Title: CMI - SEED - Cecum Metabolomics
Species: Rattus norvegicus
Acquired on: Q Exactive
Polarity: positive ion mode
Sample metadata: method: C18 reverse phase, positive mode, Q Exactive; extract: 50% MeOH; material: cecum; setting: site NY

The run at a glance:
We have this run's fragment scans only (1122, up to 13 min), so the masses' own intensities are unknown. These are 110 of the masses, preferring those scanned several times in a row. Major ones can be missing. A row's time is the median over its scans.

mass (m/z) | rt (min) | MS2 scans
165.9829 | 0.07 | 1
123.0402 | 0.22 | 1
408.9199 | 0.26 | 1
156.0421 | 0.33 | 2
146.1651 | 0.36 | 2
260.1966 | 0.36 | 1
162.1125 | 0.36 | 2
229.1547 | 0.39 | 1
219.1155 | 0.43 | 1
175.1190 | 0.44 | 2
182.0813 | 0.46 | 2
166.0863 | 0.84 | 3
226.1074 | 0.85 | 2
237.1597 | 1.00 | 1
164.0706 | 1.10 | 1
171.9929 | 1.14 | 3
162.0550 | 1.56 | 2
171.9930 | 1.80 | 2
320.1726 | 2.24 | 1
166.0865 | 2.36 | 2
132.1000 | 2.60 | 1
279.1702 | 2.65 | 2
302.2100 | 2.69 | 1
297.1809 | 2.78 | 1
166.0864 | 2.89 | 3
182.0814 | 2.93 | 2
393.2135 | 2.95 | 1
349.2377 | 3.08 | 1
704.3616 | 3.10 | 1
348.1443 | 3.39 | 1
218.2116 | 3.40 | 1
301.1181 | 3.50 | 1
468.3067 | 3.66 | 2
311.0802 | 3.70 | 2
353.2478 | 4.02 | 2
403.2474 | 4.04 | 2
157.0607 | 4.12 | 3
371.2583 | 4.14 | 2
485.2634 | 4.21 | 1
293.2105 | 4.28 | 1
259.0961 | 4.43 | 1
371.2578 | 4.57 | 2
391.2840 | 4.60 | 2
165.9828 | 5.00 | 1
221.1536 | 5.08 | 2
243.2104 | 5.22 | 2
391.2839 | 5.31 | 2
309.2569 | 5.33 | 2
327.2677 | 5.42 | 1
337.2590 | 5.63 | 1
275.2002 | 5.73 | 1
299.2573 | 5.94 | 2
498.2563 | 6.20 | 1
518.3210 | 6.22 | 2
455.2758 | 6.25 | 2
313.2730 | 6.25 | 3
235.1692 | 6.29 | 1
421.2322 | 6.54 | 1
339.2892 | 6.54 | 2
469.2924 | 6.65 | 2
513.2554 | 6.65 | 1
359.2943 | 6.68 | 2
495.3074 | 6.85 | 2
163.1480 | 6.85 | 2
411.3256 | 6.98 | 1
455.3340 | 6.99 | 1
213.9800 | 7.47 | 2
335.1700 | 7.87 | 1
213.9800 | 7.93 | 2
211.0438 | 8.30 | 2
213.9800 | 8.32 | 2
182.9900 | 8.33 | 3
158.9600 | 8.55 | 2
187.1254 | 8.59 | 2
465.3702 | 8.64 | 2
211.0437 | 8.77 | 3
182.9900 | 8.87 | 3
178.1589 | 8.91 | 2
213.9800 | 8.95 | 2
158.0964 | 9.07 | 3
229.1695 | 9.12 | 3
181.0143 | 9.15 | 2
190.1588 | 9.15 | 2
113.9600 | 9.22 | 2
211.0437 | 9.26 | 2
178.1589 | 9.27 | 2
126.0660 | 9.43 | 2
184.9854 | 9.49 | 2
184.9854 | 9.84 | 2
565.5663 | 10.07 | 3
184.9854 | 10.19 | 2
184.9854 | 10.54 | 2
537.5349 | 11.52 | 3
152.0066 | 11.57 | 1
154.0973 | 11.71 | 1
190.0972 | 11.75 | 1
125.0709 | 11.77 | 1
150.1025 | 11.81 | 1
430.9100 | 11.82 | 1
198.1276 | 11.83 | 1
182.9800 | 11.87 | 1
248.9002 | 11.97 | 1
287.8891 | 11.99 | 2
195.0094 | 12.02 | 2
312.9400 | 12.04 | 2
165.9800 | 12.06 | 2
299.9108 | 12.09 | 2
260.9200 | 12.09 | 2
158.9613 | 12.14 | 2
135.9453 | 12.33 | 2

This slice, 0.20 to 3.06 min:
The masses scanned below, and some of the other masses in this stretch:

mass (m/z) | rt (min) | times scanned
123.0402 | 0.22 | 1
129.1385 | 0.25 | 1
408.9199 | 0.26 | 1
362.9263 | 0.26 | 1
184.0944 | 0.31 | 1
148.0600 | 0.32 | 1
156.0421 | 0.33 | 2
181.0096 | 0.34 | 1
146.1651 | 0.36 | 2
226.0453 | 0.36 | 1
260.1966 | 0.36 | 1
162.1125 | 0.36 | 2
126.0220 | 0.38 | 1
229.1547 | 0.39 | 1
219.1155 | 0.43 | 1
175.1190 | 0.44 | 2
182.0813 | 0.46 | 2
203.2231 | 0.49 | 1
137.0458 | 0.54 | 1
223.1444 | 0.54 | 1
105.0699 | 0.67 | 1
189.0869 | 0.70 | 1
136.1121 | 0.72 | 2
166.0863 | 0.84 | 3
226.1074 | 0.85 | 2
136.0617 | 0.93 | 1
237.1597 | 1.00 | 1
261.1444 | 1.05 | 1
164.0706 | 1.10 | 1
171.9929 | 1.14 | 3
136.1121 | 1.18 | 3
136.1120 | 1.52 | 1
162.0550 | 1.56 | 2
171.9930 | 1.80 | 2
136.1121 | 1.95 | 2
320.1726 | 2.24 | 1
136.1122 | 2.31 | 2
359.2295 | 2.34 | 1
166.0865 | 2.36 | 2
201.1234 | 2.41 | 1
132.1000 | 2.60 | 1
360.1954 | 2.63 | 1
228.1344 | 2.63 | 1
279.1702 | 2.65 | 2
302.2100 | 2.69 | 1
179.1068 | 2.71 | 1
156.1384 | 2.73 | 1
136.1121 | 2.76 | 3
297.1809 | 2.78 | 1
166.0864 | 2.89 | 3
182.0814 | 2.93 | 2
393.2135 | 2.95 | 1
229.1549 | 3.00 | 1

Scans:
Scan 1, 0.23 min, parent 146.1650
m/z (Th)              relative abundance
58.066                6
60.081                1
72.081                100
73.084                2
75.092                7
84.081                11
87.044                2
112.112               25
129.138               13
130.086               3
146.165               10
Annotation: spermidine, C7H19N3, [M+H]+, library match (level 2). SMILES NCCCCNCCCN. Belongs to Organic nitrogen compounds / Organonitrogen compounds.
Peaks: 146.165 precursor; 129.138 C7H17N2+; 75.092 C3H11N2+; 72.081 C4H10N+ (*CCCCN); 58.066 C3H8N+

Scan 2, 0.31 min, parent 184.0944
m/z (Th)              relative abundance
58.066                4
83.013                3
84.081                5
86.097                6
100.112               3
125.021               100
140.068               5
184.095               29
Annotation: [M+Na]+ of C7H15NO3; best candidate, uncertain: Carnitine, C[N+](C)(C)CC(O)CC(=O)O. (p = 0.63).
Peaks: 184.095 precursor; 140.068 C5H11NNaO2+; 125.021 C4H6NaO3+; 86.097 C5H12N+; 84.081 C5H10N+; 58.066 C3H8N+
Candidates for C7H16NO3 [M+Na]+, with the chance of each: Carnitine, C[N+](C)(C)CC(O)CC(=O)O, p=63%; none of these, p=37%

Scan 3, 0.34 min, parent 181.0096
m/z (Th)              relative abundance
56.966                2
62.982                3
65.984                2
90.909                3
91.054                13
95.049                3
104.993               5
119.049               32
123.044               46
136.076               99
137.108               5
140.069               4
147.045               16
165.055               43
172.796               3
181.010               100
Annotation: No confident formula. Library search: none.

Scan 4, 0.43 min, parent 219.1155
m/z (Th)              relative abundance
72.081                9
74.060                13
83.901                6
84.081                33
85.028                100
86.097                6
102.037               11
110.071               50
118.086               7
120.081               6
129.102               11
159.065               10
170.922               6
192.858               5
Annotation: Low-mass fragments fit 129.102 C6H13N2O+, 118.086 C5H12NO2+, 86.097 C5H12N+, 85.028 C4H5O2+, 84.081 C5H10N+, 74.060 C3H8NO+, 72.081 C4H10N+. Commonly read as 84.081 (lysine or pipecolate immonium), though other structures fit. No confident formula. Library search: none.

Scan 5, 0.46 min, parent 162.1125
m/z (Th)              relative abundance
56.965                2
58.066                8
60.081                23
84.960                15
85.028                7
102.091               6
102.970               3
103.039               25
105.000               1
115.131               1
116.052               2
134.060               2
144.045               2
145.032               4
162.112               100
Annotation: Appears at about the same time as scan 2, and the two masses fit one molecule, C7H15NO3, as [M+Na]+ there and [M+H]+ here. The ion is then C7H16NO3+.
Peaks: 162.112 precursor; 103.039 C4H7O3+; 102.091 C5H12NO+; 85.028 C4H5O2+; 60.081 C3H10N+; 58.066 C3H8N+

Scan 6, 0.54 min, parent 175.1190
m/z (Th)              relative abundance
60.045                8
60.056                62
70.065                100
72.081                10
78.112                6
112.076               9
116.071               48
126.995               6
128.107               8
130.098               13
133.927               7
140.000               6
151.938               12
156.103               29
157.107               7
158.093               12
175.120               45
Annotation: Level 3: C6H14N4O2 | [M+H]+ | Arginine or isomer | N=C(N)NCCCC(N)C(=O)O.
Peaks: 175.120 precursor; 158.093 C6H12N3O2+; 130.098 C5H12N3O+; 116.071 C5H10NO2+; 70.065 C4H8N+

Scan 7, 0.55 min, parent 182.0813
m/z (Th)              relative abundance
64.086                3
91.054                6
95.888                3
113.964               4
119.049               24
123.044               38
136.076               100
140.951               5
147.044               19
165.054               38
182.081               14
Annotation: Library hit: Tyrosine; C9H11NO3; [M+H]+; c1(CC(N)C(=O)O)ccc(O)cc1. Isomers are not excluded. Compound class: Organic acids and derivatives > Carboxylic acids and derivatives.
Peaks: 182.081 precursor; 165.054 C9H9O3+; 147.044 C9H7O2+; 136.076 C8H10NO+; 123.044 C7H7O2+; 119.049 C8H7O+; 91.054 C7H7+

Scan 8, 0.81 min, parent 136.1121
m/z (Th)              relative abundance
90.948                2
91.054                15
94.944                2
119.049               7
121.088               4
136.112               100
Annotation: Ion formula C9H14N+; adduct and structure open. (p = 1.00).
Peaks: 136.112 precursor; 121.088 C8H11N+•; 91.054 C7H7+

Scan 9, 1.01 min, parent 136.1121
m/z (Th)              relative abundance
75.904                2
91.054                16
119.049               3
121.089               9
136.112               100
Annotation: Ion formula C9H14N+; adduct and structure open. (p = 1.00).
Peaks: 136.112 precursor; 121.089 C8H11N+•; 91.054 C7H7+

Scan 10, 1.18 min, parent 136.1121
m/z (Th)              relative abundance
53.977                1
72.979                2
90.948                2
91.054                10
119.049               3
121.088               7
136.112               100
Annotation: Ion formula C9H14N+; adduct and structure open. (p = 1.00).
Peaks: 136.112 precursor; 121.088 C8H11N+•; 91.054 C7H7+

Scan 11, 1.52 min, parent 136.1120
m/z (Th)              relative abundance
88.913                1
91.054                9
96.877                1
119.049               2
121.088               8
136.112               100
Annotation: Ion formula C9H14N+; adduct and structure open. (p = 1.00).
Peaks: 136.112 precursor; 121.088 C8H11N+•; 91.054 C7H7+

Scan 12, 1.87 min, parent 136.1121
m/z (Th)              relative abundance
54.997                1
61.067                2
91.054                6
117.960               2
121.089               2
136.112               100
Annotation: Ion formula C9H14N+; adduct and structure open. (p = 1.00).
Peaks: 136.112 precursor; 121.089 C8H11N+•; 91.054 C7H7+

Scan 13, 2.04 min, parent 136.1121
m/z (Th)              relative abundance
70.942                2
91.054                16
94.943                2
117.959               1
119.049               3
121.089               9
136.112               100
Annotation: Ion formula C9H14N+; adduct and structure open. (p = 1.00).
Peaks: 136.112 precursor; 121.089 C8H11N+•; 91.054 C7H7+

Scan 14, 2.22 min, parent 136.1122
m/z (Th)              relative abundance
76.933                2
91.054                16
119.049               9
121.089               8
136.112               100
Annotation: Ion formula C9H14N+; adduct and structure open. (p = 1.00).
Peaks: 136.112 precursor; 121.089 C8H11N+•; 91.054 C7H7+

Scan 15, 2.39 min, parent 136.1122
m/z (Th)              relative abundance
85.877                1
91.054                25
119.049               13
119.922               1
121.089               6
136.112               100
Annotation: Ion formula C9H14N+; adduct and structure open. (p = 1.00).
Peaks: 136.112 precursor; 121.089 C8H11N+•; 91.054 C7H7+

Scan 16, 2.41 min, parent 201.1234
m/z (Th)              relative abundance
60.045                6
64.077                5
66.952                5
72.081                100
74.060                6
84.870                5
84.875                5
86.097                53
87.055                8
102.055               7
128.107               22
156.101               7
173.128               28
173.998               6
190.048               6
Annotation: Ion formula C9H17N2O3+; adduct and structure open. (p = 1.00). Likely class: Carboxylic acids and derivatives.
Peaks: 173.128 C8H17N2O2+; 156.101 C8H14NO2+; 128.107 C7H14NO+; 102.055 C4H8NO2+; 87.055 C3H7N2O+; 86.097 C5H12N+; 74.060 C3H8NO+; 72.081 C4H10N+; 60.045 C2H6NO+
Candidates for C9H16N2O3 [M+H]+, with the chance of each: 3-[(1R)-1-hydroxyethyl]-6-propan-2-ylpiperazine-2,5-dione, CC(C)C1NC(=O)C(C(C)O)NC1=O, p=18%; none of these, p=82%

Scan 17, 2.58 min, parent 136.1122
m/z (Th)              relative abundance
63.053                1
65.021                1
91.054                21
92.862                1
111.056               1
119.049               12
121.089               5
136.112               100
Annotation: Ion formula C9H14N+; adduct and structure open. (p = 1.00).
Peaks: 136.112 precursor; 121.089 C8H11N+•; 91.054 C7H7+

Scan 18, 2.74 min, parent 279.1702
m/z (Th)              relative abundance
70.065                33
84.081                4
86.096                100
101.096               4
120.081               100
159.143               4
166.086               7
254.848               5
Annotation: Formula C15H22N2O3, ion [M+H]+. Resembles H-Leu-Phe-OH (CC(C)CC(N)C(=O)NC(Cc1ccccc1)C(=O)O) but not peak for peak; possibly an isomer. Class: Carboxylic acids and derivatives.
Peaks: 166.086 C9H12NO2+; 120.081 C8H10N+; 86.096 C5H12N+; 84.081 C5H10N+; 70.065 C4H8N+

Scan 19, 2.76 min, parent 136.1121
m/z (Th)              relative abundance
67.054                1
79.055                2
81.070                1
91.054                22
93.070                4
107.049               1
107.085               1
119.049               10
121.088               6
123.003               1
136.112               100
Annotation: Ion formula C9H14N+; adduct and structure open. (p = 1.00).
Peaks: 136.112 precursor; 121.088 C8H11N+•; 107.085 C8H11+; 93.070 C7H9+; 91.054 C7H7+; 81.070 C6H9+; 79.055 C6H7+; 67.054 C5H7+

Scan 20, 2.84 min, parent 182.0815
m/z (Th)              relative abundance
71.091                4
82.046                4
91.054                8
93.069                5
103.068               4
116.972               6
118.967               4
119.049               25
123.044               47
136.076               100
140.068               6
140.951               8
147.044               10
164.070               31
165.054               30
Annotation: [M+H]+, C9H11NO3, NC(Cc1ccc(O)cc1)C(=O)O, Tyrosine [level 2].
Peaks: 165.054 C9H9O3+; 147.044 C9H7O2+; 136.076 C8H10NO+; 123.044 C7H7O2+; 119.049 C8H7O+; 91.054 C7H7+

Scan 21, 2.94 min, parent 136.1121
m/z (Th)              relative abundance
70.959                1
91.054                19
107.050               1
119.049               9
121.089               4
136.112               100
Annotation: Ion formula C9H14N+; adduct and structure open. (p = 1.00).
Peaks: 136.112 precursor; 121.089 C8H11N+•; 91.054 C7H7+

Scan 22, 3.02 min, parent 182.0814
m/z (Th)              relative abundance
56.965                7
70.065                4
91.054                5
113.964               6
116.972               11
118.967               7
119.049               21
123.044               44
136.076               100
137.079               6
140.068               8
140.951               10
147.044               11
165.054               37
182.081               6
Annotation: [M+H]+, C9H11NO3, NC(Cc1ccc(O)cc1)C(=O)O, Tyrosine [level 2]. Belongs to Organic acids and derivatives > Carboxylic acids and derivatives.
Peaks: 182.081 precursor; 165.054 C9H9O3+; 147.044 C9H7O2+; 136.076 C8H10NO+; 123.044 C7H7O2+; 119.049 C8H7O+; 91.054 C7H7+

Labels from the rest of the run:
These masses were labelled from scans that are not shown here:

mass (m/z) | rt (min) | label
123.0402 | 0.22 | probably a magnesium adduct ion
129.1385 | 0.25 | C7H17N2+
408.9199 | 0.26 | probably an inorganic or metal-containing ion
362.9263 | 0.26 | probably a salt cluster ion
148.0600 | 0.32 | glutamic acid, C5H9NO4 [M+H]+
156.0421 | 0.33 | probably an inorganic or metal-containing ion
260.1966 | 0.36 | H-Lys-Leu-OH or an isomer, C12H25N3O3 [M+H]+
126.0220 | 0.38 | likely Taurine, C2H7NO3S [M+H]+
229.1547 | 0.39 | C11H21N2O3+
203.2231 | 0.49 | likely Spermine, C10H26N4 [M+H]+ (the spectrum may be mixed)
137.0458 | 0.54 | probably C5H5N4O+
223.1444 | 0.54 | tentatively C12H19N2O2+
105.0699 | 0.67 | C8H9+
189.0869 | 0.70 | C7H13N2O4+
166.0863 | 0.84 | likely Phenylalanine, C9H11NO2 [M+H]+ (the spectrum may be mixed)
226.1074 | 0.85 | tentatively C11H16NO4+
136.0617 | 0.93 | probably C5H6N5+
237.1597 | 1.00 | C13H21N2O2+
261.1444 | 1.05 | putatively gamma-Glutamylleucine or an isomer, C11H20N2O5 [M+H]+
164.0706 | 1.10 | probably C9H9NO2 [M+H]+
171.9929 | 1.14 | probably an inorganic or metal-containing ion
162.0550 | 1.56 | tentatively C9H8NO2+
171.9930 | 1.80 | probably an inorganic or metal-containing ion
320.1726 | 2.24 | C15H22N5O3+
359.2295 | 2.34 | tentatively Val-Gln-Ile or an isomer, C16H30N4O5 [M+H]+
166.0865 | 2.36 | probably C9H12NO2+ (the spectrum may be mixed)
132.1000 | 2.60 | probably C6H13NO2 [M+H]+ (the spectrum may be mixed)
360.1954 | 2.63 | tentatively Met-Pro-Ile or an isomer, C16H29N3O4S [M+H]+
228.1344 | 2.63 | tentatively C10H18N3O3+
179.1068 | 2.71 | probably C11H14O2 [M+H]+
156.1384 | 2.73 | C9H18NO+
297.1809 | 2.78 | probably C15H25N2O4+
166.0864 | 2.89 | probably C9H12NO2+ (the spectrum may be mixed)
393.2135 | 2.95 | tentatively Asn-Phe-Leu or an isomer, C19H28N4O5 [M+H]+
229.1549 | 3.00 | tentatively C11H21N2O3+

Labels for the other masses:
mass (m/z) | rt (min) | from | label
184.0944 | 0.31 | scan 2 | tentatively Carnitine, C7H15NO3 [M+Na]+
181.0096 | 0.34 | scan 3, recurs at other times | unknown (perhaps background, or a peak's tail)
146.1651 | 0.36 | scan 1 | putatively spermidine, C7H19N3 [M+H]+
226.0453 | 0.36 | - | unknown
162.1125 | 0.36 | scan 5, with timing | probably [M+H]+ of the molecule that gives 184.0944 (tentatively Carnitine)
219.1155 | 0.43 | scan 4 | unknown
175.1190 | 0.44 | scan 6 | tentatively Arginine or an isomer, C6H14N4O2 [M+H]+
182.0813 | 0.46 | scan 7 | putatively Tyrosine, C9H11NO3 [M+H]+
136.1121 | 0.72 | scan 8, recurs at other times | C9H14N+ (perhaps background, or a peak's tail)
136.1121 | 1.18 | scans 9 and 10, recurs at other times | C9H14N+ (perhaps background, or a peak's tail)
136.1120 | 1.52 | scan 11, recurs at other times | C9H14N+ (perhaps background, or a peak's tail)
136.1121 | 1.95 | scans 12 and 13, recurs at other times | C9H14N+ (perhaps background, or a peak's tail)
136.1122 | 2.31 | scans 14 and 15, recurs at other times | C9H14N+ (perhaps background, or a peak's tail)
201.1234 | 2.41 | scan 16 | C9H17N2O3+
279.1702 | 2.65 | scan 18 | tentatively H-Leu-Phe-OH or an isomer, C15H22N2O3 [M+H]+
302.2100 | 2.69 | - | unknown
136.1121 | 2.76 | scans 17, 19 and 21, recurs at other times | C9H14N+ (perhaps background, or a peak's tail)
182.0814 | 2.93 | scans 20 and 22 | putatively Tyrosine, C9H11NO3 [M+H]+

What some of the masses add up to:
- At 0.31 min, 2 masses probably come from one molecule, tentatively Carnitine (C7H15NO3): 184.0944 [M+Na]+ and 162.1125 [M+H]+.